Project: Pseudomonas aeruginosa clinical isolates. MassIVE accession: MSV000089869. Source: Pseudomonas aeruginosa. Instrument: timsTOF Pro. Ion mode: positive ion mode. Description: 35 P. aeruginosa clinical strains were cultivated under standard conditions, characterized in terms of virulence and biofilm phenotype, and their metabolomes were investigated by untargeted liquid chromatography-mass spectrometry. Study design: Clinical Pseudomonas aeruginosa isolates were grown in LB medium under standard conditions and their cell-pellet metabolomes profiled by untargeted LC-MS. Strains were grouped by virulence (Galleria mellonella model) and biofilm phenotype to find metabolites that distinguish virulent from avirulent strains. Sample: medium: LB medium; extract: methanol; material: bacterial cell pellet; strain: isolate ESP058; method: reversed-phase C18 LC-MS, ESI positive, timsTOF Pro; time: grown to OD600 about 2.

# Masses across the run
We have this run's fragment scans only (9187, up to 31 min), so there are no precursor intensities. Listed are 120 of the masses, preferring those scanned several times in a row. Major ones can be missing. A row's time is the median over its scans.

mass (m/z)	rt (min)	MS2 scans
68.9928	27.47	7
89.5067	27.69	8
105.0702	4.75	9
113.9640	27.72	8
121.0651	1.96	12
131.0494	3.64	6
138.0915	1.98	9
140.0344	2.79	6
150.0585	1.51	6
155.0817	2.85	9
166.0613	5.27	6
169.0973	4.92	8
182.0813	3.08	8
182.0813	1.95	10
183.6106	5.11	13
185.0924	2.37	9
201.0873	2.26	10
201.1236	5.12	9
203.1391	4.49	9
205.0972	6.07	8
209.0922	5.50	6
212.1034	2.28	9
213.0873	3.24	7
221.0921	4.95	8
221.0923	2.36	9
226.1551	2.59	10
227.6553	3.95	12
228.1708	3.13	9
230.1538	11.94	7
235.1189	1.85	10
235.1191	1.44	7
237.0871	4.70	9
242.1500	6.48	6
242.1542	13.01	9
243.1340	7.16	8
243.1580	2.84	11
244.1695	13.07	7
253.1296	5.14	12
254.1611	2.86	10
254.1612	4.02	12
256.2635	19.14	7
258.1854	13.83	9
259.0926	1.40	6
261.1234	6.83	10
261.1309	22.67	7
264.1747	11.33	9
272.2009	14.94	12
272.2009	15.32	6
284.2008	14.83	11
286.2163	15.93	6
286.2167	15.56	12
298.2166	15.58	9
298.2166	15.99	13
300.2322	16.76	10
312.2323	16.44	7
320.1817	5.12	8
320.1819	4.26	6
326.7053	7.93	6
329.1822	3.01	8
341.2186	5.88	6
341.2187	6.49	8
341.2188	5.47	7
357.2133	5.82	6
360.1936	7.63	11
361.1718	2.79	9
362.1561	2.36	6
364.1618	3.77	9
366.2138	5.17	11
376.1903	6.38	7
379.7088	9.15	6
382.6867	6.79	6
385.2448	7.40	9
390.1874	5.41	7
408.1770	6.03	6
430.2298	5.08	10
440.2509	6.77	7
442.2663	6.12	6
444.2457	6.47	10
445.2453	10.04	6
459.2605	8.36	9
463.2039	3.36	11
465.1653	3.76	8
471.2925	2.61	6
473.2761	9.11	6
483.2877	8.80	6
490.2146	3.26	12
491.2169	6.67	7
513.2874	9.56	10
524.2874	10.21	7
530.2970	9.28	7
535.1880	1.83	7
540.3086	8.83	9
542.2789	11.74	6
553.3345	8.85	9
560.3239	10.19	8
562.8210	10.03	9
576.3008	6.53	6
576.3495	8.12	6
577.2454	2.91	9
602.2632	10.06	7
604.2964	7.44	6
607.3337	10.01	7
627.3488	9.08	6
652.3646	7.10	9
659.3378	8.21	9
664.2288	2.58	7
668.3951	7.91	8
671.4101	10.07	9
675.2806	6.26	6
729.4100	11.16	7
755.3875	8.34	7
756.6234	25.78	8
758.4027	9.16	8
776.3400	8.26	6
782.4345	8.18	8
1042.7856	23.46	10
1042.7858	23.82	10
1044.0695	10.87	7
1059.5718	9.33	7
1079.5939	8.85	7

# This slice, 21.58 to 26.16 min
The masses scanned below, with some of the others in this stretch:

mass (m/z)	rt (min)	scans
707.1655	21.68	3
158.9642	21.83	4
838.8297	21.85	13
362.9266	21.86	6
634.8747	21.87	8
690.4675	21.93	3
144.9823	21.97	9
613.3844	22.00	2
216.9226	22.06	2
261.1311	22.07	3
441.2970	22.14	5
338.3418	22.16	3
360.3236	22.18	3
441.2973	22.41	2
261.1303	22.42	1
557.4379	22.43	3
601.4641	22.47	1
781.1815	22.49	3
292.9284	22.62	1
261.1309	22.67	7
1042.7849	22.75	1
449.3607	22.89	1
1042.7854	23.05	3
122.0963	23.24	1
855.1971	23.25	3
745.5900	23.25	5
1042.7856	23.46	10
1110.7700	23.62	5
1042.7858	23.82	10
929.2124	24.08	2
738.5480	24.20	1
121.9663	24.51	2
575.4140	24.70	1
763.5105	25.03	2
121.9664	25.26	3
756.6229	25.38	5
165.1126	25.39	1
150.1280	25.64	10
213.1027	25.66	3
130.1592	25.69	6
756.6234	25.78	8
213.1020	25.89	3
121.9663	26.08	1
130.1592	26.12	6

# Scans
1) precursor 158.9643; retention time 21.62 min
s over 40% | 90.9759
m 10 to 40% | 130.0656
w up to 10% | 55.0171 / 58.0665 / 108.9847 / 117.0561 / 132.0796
Reads as salt cluster ion. Confidence 0.80.

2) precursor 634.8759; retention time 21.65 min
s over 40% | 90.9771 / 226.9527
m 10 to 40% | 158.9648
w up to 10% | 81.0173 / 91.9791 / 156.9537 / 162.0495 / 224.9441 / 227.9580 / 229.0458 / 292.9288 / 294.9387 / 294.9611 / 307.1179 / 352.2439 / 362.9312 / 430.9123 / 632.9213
Reads as salt cluster ion. Confidence 0.80.

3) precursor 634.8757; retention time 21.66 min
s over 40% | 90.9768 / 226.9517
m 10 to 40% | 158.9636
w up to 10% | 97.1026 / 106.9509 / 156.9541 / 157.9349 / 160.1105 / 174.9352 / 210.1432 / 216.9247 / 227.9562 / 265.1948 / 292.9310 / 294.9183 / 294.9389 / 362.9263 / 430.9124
Reads as salt cluster ion. Confidence 0.80.

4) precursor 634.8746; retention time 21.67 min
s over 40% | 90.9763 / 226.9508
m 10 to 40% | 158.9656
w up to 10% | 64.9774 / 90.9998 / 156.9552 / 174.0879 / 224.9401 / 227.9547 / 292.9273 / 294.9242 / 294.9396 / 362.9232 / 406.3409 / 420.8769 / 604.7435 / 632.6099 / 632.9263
Reads as salt cluster ion. Confidence 0.80.

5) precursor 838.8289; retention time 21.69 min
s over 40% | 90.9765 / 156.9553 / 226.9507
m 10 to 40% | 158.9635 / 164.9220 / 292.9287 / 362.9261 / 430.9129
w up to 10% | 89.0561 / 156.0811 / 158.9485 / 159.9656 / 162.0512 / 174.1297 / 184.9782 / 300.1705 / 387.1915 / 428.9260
Small ions: 156.0811 C11H10N+. No formula scored well. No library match.

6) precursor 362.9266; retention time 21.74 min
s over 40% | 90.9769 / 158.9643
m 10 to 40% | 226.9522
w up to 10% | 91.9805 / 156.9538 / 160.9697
Reads as salt cluster ion. Confidence 0.94.

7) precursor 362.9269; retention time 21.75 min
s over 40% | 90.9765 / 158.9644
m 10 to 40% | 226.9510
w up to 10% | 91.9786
Reads as salt cluster ion. Confidence 0.94.

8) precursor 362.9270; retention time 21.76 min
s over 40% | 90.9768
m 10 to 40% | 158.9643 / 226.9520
Reads as salt cluster ion. Confidence 0.94.

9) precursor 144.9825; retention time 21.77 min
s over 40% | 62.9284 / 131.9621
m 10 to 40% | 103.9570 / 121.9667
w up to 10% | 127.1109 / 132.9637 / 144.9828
Reads as inorganic or metal-containing ion. Confidence 0.80.

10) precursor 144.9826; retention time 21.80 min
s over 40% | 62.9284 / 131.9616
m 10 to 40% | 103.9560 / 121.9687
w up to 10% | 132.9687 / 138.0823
Reads as inorganic or metal-containing ion. Confidence 0.80.

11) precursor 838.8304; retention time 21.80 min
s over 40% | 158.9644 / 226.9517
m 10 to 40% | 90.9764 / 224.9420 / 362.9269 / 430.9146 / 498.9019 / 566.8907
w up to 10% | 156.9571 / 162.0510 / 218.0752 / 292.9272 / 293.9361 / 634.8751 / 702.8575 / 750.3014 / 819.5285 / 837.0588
Likely salt cluster ion: C9H16O25P2Na11+. Confidence 0.66.

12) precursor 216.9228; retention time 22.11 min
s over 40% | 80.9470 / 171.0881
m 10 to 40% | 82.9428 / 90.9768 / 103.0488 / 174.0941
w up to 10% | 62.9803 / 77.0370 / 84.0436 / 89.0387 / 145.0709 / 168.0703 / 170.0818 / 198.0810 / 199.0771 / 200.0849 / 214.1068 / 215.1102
No formula scored well. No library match.

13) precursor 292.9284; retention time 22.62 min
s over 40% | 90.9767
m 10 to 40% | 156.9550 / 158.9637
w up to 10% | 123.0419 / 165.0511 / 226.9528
Reads as inorganic or metal-containing ion. Confidence 0.80.

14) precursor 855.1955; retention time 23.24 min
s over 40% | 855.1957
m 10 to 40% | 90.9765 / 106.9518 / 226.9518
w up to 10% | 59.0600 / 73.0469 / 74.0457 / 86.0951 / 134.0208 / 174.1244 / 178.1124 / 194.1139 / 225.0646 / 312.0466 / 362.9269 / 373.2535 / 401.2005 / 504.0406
Small ions: 59.0600 C2H7N2+. No formula scored well. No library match.

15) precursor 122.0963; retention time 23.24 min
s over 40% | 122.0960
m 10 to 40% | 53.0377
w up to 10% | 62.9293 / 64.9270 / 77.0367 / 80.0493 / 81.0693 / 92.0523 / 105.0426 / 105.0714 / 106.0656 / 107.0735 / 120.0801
Composition C8H12N+; not identified further. This scan alone may not settle the call.

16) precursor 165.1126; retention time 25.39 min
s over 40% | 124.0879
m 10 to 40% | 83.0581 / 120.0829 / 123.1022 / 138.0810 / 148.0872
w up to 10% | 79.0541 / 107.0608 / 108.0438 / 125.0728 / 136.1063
Ion formula probably C8H13N4+. This ion alone may not settle the call. Confidence 0.60.
Annotated peaks: 79.0541 C6H7+ (loss of C2H6N4); 107.0608 C6H7N2+ (loss of C2H6N2); 124.0879 C6H10N3+ (loss of C2H3N); 148.0872 C8H10N3+ (loss of NH3)

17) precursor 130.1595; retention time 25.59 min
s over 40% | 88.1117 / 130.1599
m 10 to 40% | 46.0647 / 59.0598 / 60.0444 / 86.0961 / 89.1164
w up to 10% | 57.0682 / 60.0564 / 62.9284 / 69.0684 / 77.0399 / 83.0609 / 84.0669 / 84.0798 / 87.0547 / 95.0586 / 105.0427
Composition C8H20N+; not identified further. Confidence 0.99. Class: Organonitrogen compounds.
Annotated peaks: 46.0647 C2H8N+ (loss of C6H12); 86.0961 C5H12N+ (loss of C3H8); 88.1117 C5H14N+ (loss of C3H6); 130.1599 precursor

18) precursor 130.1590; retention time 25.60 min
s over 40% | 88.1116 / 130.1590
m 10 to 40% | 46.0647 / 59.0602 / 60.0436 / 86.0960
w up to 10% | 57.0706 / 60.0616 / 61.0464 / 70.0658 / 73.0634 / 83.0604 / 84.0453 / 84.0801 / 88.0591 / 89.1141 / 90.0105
Composition C8H20N+; not identified further. Confidence 0.99. Class: Organonitrogen compounds.
Annotated peaks: 46.0647 C2H8N+ (loss of C6H12); 57.0706 C4H9+ (loss of C4H11N); 86.0960 C5H12N+ (loss of C3H8); 88.1116 C5H14N+ (loss of C3H6); 130.1590 precursor

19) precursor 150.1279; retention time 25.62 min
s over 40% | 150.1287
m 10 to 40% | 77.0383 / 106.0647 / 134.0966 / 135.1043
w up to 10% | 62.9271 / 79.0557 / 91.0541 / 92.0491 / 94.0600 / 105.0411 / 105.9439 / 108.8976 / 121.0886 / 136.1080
Composition C10H16N+; not identified further. Confidence 1.00.
Annotated peaks: 77.0383 C6H5+ (loss of C4H11N); 91.0541 C7H7+ (loss of C3H9N); 92.0491 C6H6N+ (loss of C4H10); 106.0647 C7H8N+ (loss of C3H8); 121.0886 C8H11N+•; 134.0966 C9H12N+ (loss of CH4); 135.1043 C9H13N+•; 150.1287 precursor

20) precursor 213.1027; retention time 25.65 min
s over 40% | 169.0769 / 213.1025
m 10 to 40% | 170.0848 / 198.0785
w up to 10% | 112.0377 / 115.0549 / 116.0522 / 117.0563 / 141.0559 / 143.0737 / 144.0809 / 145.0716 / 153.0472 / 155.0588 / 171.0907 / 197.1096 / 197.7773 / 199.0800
[M+H]+, C13H12N2O, COc1ccc2c(c1)[nH]c1c(C)nccc12, Harmine [level 2]. Belongs to Harmala alkaloids.
Annotated peaks: 115.0549 C9H7+ (loss of C4H6N2O); 144.0809 C10H10N+ (loss of C3H3NO); 169.0769 C11H9N2+ (loss of C2H4O); 170.0848 C11H10N2+•; 198.0785 C12H10N2O+•; 213.1025 precursor

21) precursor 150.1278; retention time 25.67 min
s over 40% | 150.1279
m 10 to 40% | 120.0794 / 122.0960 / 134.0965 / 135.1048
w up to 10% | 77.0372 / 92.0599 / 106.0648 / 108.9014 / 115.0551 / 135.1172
Composition C10H16N+; not identified further. Confidence 1.00.
Annotated peaks: 106.0648 C7H8N+ (loss of C3H8); 122.0960 C8H12N+ (loss of C2H4); 134.0965 C9H12N+ (loss of CH4); 135.1048 C9H13N+•; 150.1279 precursor

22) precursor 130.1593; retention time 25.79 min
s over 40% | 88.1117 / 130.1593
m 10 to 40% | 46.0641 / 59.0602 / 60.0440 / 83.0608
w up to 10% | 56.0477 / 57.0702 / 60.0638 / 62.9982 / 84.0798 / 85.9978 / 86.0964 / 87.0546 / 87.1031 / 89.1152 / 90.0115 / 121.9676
Composition C8H20N+; not identified further. Confidence 0.99. Class: Organonitrogen compounds.
Annotated peaks: 57.0702 C4H9+ (loss of C4H11N); 88.1117 C5H14N+ (loss of C3H6); 130.1593 precursor

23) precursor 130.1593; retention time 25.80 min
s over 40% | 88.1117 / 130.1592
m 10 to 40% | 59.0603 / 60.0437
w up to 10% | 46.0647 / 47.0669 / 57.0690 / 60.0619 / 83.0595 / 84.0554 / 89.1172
Composition C8H20N+; not identified further. Confidence 0.99.
Annotated peaks: 88.1117 C5H14N+ (loss of C3H6); 130.1592 precursor

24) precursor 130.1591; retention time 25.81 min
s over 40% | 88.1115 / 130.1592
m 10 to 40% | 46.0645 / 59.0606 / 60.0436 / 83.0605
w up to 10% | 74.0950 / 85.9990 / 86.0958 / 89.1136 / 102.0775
Composition C8H20N+; not identified further. Confidence 0.99. Class: Organonitrogen compounds.
Annotated peaks: 46.0645 C2H8N+ (loss of C6H12); 86.0958 C5H12N+ (loss of C3H8); 88.1115 C5H14N+ (loss of C3H6); 130.1592 precursor

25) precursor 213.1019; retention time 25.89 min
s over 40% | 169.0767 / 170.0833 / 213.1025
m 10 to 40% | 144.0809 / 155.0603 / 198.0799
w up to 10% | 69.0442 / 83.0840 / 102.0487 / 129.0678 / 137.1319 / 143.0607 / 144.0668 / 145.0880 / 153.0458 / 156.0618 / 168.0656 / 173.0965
Putatively Harmine (C13H12N2O, [M+H]+): COc1ccc2c(c1)[nH]c1c(C)nccc12. Compound class: Harmala alkaloids.
Annotated peaks: 144.0809 C10H10N+ (loss of C3H3NO); 155.0603 C10H7N2+ (loss of C3H6O); 169.0767 C11H9N2+ (loss of C2H4O); 170.0833 C11H10N2+•; 198.0799 C12H10N2O+•; 213.1025 precursor

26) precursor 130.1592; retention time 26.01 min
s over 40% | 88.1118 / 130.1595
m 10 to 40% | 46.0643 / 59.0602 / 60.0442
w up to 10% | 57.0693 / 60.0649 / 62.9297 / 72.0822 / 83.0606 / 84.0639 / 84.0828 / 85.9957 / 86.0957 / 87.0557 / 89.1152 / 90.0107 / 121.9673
Composition C8H20N+; not identified further. Confidence 0.99. Class: Organonitrogen compounds.
Annotated peaks: 46.0643 C2H8N+ (loss of C6H12); 88.1118 C5H14N+ (loss of C3H6); 130.1595 precursor

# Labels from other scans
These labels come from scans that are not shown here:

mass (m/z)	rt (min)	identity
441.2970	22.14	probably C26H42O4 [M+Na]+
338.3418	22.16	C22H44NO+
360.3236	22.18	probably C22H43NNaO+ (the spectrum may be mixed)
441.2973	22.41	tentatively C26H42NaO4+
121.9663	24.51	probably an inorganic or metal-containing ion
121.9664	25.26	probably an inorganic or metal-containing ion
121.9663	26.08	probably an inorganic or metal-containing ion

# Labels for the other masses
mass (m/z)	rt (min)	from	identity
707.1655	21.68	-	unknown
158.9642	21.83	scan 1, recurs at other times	probably a salt cluster ion (perhaps background, or a peak's tail)
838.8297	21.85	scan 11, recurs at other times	probably a salt cluster ion (perhaps background, or a peak's tail)
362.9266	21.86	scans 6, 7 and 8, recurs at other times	probably a salt cluster ion (perhaps background, or a peak's tail)
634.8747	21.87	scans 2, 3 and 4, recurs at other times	probably a salt cluster ion (perhaps background, or a peak's tail)
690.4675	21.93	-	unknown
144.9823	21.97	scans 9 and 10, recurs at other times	probably an inorganic or metal-containing ion (perhaps background, or a peak's tail)
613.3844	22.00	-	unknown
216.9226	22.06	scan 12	unknown
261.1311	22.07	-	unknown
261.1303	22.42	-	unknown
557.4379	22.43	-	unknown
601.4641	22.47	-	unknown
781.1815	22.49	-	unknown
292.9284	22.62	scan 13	probably an inorganic or metal-containing ion
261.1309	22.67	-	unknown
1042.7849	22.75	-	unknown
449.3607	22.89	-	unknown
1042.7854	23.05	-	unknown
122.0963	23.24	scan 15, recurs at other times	probably C8H12N+ (perhaps background, or a peak's tail)
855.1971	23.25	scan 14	unknown
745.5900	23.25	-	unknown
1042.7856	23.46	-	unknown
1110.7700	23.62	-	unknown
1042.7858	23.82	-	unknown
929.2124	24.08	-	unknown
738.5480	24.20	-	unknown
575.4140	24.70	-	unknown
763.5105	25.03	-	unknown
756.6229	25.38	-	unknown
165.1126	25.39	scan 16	tentatively C8H13N4+
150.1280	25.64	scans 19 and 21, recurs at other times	C10H16N+ (perhaps background, or a peak's tail)
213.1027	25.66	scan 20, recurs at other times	putatively Harmine, C13H12N2O [M+H]+ (perhaps background, or a peak's tail)
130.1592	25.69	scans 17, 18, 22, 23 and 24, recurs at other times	C8H20N+ (perhaps background, or a peak's tail)
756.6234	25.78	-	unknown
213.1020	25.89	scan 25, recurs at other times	putatively Harmine, C13H12N2O [M+H]+ (perhaps background, or a peak's tail)
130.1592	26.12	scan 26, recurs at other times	C8H20N+ (perhaps background, or a peak's tail)